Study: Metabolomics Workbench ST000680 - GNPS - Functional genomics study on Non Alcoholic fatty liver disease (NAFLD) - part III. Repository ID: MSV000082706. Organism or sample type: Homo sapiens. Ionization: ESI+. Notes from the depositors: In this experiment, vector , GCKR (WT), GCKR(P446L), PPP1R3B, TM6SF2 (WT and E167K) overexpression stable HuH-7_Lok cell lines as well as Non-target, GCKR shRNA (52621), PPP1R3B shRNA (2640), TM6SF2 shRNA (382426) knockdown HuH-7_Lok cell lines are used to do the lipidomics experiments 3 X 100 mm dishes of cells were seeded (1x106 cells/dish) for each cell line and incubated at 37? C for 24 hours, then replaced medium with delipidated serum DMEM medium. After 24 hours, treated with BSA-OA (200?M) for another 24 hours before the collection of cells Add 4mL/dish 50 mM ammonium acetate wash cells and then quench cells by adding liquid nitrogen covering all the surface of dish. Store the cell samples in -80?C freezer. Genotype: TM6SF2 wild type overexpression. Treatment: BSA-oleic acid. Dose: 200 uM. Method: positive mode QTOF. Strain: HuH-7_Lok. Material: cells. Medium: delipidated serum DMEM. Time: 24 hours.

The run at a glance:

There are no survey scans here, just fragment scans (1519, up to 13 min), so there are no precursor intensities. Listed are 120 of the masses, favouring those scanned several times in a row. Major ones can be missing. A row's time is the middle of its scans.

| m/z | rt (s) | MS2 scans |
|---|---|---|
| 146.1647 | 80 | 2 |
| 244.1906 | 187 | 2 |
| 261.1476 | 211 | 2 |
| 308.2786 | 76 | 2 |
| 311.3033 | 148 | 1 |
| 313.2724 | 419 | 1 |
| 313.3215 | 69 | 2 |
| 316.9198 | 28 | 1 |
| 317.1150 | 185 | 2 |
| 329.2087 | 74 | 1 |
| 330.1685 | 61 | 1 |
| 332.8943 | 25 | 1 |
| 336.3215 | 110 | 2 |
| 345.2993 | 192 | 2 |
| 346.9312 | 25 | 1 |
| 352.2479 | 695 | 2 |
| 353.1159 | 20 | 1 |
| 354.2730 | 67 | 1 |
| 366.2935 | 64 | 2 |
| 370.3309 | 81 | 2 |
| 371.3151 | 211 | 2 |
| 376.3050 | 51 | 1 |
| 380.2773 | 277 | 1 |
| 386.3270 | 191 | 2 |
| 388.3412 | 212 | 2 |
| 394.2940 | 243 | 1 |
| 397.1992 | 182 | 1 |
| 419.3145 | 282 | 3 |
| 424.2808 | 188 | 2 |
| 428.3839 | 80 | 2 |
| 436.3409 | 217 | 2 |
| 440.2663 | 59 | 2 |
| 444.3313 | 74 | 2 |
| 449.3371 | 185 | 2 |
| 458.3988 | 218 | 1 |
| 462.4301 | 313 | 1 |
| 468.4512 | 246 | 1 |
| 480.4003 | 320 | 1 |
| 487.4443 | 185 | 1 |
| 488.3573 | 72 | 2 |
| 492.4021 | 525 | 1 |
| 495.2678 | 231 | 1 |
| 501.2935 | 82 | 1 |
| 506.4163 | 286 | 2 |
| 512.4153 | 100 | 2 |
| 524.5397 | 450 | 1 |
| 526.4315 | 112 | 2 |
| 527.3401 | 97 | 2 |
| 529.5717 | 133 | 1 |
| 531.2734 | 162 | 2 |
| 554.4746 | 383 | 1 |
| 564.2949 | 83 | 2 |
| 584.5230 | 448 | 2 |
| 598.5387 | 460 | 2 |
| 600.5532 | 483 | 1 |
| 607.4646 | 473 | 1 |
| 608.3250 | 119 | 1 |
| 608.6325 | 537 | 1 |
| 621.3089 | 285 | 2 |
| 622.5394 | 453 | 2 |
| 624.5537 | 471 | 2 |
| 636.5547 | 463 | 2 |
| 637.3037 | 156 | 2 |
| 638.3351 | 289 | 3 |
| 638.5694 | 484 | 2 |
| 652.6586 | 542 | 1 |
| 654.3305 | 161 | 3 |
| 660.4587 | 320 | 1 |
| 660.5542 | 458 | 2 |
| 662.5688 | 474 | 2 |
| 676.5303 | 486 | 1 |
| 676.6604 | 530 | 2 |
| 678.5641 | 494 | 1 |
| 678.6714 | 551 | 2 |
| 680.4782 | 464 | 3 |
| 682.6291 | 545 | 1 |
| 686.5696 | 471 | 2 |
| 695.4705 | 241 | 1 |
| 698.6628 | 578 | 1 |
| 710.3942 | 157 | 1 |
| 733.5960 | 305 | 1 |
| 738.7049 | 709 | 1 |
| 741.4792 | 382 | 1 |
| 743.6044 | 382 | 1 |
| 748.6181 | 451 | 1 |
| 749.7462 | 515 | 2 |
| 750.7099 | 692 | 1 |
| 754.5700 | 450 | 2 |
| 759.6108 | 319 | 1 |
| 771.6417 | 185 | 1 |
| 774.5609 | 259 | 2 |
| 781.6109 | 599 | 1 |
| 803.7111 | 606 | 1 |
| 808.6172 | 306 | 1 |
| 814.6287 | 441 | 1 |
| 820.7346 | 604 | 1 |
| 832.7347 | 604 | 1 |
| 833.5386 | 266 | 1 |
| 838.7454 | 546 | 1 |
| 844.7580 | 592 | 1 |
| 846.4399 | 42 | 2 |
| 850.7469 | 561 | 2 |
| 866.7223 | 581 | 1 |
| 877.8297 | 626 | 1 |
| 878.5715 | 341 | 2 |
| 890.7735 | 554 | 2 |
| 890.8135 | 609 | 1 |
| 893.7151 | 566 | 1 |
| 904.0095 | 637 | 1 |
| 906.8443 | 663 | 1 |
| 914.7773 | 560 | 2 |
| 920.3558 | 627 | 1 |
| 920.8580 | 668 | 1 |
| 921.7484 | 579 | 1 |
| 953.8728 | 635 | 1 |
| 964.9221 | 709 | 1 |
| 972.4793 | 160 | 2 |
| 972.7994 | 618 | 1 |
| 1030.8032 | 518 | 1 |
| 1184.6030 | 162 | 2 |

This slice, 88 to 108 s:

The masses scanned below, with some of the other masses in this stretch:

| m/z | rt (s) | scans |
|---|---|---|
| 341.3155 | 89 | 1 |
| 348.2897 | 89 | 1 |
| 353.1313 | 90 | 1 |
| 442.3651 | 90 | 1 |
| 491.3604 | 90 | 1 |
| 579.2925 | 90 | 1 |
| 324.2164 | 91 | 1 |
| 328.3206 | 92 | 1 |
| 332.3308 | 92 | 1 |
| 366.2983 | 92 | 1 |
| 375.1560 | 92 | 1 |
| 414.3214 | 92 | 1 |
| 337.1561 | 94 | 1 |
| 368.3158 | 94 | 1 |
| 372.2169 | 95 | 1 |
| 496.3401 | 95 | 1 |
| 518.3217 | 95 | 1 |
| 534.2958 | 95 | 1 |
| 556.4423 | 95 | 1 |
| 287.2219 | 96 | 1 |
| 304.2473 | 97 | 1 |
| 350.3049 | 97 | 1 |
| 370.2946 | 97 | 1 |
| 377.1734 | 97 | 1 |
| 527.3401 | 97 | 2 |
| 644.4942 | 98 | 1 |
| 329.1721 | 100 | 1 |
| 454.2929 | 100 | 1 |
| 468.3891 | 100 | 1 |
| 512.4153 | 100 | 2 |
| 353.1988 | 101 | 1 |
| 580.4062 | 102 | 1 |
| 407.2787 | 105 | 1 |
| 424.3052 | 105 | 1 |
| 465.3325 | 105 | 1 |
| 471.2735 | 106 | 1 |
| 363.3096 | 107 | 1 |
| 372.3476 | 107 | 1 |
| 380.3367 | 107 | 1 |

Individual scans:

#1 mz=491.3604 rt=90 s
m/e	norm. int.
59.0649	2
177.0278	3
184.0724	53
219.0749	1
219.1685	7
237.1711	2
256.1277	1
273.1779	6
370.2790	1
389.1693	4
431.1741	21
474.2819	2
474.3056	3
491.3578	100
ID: C25H52N2O5P+; most likely C25H51N2O5P as [M+H]+. No structure assigned. A better scan would help confirm this. Confidence 0.71.
Annotated peaks: m/z 491.3578 C25H52N2O5P+ (precursor); m/z 184.0724 C5H15NO4P+

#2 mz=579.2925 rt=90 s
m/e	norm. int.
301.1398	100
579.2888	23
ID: Ion formula probably C32H44NaO8+. A better scan would help confirm this. Confidence 0.87.
Annotated peaks: m/z 579.2888 C32H44NaO8+ (precursor); m/z 301.1398 C16H22NaO4+

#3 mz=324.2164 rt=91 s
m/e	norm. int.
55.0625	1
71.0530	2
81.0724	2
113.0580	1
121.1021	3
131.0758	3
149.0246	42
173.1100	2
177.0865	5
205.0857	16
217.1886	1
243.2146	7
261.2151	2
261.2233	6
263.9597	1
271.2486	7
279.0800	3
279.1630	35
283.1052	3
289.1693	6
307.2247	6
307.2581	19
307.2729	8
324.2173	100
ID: Composition C18H30NO4+; not identified further. A better scan would help confirm this.

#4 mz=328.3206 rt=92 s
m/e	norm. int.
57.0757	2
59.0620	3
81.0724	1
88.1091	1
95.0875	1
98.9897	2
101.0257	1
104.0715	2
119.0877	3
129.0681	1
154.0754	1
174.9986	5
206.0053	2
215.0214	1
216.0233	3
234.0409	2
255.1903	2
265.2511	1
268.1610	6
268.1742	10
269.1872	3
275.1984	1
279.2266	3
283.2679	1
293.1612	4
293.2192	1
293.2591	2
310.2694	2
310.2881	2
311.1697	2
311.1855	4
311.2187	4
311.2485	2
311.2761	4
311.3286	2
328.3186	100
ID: Ion formula probably C20H42NO2+.

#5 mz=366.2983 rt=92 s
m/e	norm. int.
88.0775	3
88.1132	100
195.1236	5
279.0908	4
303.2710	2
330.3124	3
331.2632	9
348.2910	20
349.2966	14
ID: Ion formula probably C22H40NO3+. Another ion of the same compound would help confirm this.

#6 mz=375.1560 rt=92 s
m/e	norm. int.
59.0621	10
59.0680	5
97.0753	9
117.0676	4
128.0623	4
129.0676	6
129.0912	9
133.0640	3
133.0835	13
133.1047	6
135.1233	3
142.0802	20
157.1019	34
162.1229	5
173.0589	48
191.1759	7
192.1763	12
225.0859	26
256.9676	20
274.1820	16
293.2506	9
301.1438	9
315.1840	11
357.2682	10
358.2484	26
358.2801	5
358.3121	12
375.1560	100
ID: By mass alone: 162.1229 C6H16N3O2+, 157.1019 C12H13+, 97.0753 C5H9N2+. No formula scored well. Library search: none.

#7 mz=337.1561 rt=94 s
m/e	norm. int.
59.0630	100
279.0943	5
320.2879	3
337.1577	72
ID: Ion formula probably C23H22NaO+. Another ion of the same compound would help confirm this.

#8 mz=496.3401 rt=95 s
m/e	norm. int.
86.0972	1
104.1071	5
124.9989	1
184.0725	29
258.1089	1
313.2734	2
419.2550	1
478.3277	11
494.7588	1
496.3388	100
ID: Fragments are those of a lysophosphatidylcholine. Mass fits LPC 16:0, C24H50NO7P, as [M+H]+. Branching and the place of the chain on the backbone are not determined.
Annotated peaks: m/z 496.3388 C24H51NO7P+ (precursor); m/z 478.3277 C24H49NO6P+; m/z 313.2734 C19H37O3+; m/z 184.0725 C5H15NO4P+; m/z 124.9989 C2H6O4P+; m/z 104.1071 C5H14NO+

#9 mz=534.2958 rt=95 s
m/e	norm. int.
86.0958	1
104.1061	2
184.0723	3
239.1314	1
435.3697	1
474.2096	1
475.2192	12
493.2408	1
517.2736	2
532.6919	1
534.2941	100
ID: Elutes with scan 8, and together they fit one molecule, C24H50NO7P, as [M+H]+ there and [M+K]+ here. The ion is then C24H50KNO7P+.
Annotated peaks: m/z 534.2941 C24H50KNO7P+ (precursor); m/z 475.2192 C21H41KO7P+; m/z 104.1061 C5H14NO+; m/z 86.0958 C5H12N+

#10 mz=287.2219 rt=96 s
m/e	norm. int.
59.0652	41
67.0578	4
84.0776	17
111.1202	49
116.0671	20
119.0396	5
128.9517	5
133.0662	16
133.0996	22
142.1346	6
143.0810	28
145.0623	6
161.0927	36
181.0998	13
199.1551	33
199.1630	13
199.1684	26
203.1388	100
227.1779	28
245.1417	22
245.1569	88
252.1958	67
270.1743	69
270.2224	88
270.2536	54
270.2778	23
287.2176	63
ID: Ion formula probably C16H31O4+. A better scan would help confirm this. Some main peaks are unassigned, so the spectrum may be mixed.

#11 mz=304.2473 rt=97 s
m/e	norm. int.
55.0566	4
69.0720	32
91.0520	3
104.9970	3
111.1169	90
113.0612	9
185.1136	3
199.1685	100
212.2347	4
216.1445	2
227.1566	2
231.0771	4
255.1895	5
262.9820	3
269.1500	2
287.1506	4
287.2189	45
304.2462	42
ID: Ion formula probably C16H34NO4+. The call may need more than this one scan. Confidence 0.57.
Annotated peaks: m/z 304.2462 C16H34NO4+ (precursor); m/z 199.1685 C12H23O2+; m/z 111.1169 C8H15+
Chance of each structure for C16H30O4 [M+NH4]+: 2,2,4-Trimethyl-1,3-pentadienol diisobutyrate, CC(C)C(=O)OCC(C)(C)C(OC(=O)C(C)C)C(C)C, p=0.40; (3-butanoyloxy-2,2,4-trimethylpentyl) butanoate, CCCC(=O)OCC(C)(C)C(OC(=O)CCC)C(C)C, p=0.04; not listed, p=0.56

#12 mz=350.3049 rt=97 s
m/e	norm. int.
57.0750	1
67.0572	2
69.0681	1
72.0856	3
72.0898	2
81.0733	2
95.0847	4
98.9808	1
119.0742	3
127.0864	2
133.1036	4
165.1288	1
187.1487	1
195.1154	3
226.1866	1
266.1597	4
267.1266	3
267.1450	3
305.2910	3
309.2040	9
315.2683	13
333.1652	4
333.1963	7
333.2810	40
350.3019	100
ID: Neutral losses: H2O + NH3 to 315.2683. Formula candidates: C22H40NO2+ 0.59. Top candidate: [M+H]+ of C22H39NO2. If C22H40NO2+: assigned ions: 333.2810 C22H37O2+, 315.2683 C22H35O+, 95.0847 C7H11+. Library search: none.

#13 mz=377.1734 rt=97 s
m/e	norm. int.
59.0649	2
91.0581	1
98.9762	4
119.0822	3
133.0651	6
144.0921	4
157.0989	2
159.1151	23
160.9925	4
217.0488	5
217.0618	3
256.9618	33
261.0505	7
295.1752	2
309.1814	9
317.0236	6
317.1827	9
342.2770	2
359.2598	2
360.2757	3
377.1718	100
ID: Ion formula probably C22H26NaO4+. Another ion of the same compound would help confirm this.

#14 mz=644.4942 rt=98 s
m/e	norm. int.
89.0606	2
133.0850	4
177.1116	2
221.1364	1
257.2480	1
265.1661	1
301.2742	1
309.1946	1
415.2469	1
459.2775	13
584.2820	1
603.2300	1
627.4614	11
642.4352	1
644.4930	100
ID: Tentatively CCCCCCCCCCCCOCCOCCOCCOCCOCCOCCOCCOCCOCCOCCO or a related isomer (C32H66O11, [M+NH4]+). Confidence 0.50.
Annotated peaks: m/z 644.4930 C32H70NO11+ (precursor); m/z 459.2775 C20H43O11+; m/z 301.2742 C18H37O3+; m/z 265.1661 C12H25O6+; m/z 257.2480 C16H33O2+; m/z 177.1116 C8H17O4+; m/z 133.0850 C6H13O3+; m/z 89.0606 C4H9O2+
Chance of each structure for C32H66O11 [M+NH4]+: CCCCCCCCCCCCOCCOCCOCCOCCOCCOCCOCCOCCOCCOCCO, p=0.35; CCCCCCCCCCC(C)OCCOCCOCCOCCOCCOCCOCCOCCOCCOCCO (in silico), p=0.03; not listed, p=0.62

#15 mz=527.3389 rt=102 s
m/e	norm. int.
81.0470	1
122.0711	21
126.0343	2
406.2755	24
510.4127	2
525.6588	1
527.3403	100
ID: C30H47N4O2S+; most likely C30H47N4O2S as [M]+. No structure assigned. Confidence 0.94. Class: Diazines.
Annotated peaks: m/z 527.3403 C30H47N4O2S+ (precursor); m/z 122.0711 C6H8N3+
Chance of each structure for C30H47N4O2S [M]+: CCCCCC=CCC=CCCCCCCCC(=O)OCCc1sc[n+](Cc2cnc(C)nc2N)c1C (in silico), p=0.13; CCCCCC=CCC=CCCCCCCCC(=O)Nc1nc(C)ncc1C[n+]1csc(CCO)c1C (in silico), p=0.06; not listed, p=0.81

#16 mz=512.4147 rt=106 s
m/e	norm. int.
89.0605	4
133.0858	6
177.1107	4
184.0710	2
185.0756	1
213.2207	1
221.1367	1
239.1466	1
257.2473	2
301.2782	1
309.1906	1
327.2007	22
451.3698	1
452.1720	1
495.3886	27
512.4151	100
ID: C26H58NO8+; most likely C26H54O8 as [M+NH4]+. No structure assigned. Confidence 0.95.
Annotated peaks: m/z 512.4151 C26H58NO8+ (precursor); m/z 495.3886 C26H55O8+; m/z 327.2007 C14H31O8+; m/z 257.2473 C16H33O2+; m/z 133.0858 C6H13O3+; m/z 89.0605 C4H9O2+
Chance of each structure for C26H54O8 [M+NH4]+: Dodecylheptaglycol, CCCCCCCCCCCCOCCOCCOCCOCCOCCOCCOCCO, p=0.18; CCCCCCCCCCC(C)OCCOCCOCCOCCOCCOCCOCCO (in silico), p=0.07; CCCCCCCC(CCCC)OCCOCCOCCOCCOCCOCCOCCO, p=0.06; not listed, p=0.69

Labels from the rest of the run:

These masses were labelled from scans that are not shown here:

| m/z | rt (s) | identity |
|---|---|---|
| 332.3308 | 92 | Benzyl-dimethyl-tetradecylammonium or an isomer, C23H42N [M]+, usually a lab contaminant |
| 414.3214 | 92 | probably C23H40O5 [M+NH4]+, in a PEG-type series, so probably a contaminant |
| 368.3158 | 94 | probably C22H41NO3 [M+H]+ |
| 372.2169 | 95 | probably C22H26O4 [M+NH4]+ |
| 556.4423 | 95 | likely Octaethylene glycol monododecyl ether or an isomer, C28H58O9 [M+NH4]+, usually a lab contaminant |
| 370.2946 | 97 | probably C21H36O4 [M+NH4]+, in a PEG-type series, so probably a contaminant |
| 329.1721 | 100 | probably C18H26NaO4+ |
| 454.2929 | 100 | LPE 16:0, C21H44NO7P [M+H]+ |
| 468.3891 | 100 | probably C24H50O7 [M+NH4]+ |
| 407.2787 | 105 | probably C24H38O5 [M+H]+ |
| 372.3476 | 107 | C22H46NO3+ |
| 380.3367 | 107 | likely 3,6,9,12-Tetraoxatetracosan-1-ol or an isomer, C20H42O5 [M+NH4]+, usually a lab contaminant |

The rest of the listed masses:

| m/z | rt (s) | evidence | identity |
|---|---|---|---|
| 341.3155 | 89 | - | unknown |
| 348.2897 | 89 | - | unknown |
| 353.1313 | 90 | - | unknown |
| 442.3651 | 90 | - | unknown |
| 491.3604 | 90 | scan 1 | probably C25H51N2O5P [M+H]+ |
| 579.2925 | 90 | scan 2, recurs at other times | tentatively C32H44NaO8+ (perhaps background, or a peak's tail) |
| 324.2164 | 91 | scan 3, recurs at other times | probably C18H30NO4+ (perhaps background, or a peak's tail) |
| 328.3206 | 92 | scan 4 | tentatively C20H42NO2+ |
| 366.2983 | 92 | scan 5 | tentatively C22H40NO3+ |
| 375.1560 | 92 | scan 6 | unknown |
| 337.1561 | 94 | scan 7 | tentatively C23H22NaO+ |
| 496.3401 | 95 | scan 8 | LPC 16:0, C24H50NO7P [M+H]+ |
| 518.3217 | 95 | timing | probably [M+Na]+ of the molecule that gives 496.3401 (LPC 16:0) |
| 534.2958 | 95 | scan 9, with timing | probably [M+K]+ of the molecule that gives 496.3401 (LPC 16:0) |
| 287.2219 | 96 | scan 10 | tentatively C16H31O4+ (the spectrum may be mixed) |
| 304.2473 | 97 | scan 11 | tentatively C16H34NO4+ |
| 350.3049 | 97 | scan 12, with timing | probably [M+H-H2O]+ of the molecule that gives 368.3158 (C22H41NO3) |
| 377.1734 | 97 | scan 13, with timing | probably [M+Na]+ of the molecule that gives 372.2169 (C22H26O4) |
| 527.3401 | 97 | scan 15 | probably C30H47N4O2S [M]+ |
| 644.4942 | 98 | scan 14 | tentatively CCCCCCCCCCCCOCCOCCOCCOCCOCCOCCOCCOCCOCCOCCO or an isomer, C32H66O11 [M+NH4]+, usually a lab contaminant |
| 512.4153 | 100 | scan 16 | probably C26H54O8 [M+NH4]+ |
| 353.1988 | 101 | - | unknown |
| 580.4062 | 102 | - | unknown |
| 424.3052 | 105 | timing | probably [M+NH4]+ of the molecule that gives 407.2787 (C24H38O5) |
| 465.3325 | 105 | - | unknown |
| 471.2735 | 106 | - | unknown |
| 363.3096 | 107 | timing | probably [M+H]+ of the molecule that gives 380.3367 (likely 3,6,9,12-Tetraoxatetracosan-1-ol or an isomer), usually a lab contaminant |

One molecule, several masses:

- At 94 s, 2 masses probably come from one molecule, C22H41NO3: 368.3158 [M+H]+ and 350.3049 [M+H-H2O]+.
- At 95 s, 2 masses probably come from one molecule, C22H26O4: 372.2169 [M+NH4]+ and 377.1734 [M+Na]+.
- At 95 s, 3 masses probably come from one molecule, LPC 16:0 (C24H50NO7P): 496.3401 [M+H]+, 518.3217 [M+Na]+ and 534.2958 [M+K]+.
- At 105 s, 2 masses probably come from one molecule, C24H38O5: 407.2787 [M+H]+ and 424.3052 [M+NH4]+.
- At 107 s, 2 masses probably come from one molecule, likely 3,6,9,12-Tetraoxatetracosan-1-ol or an isomer (C20H42O5), usually a lab contaminant: 380.3367 [M+NH4]+ and 363.3096 [M+H]+.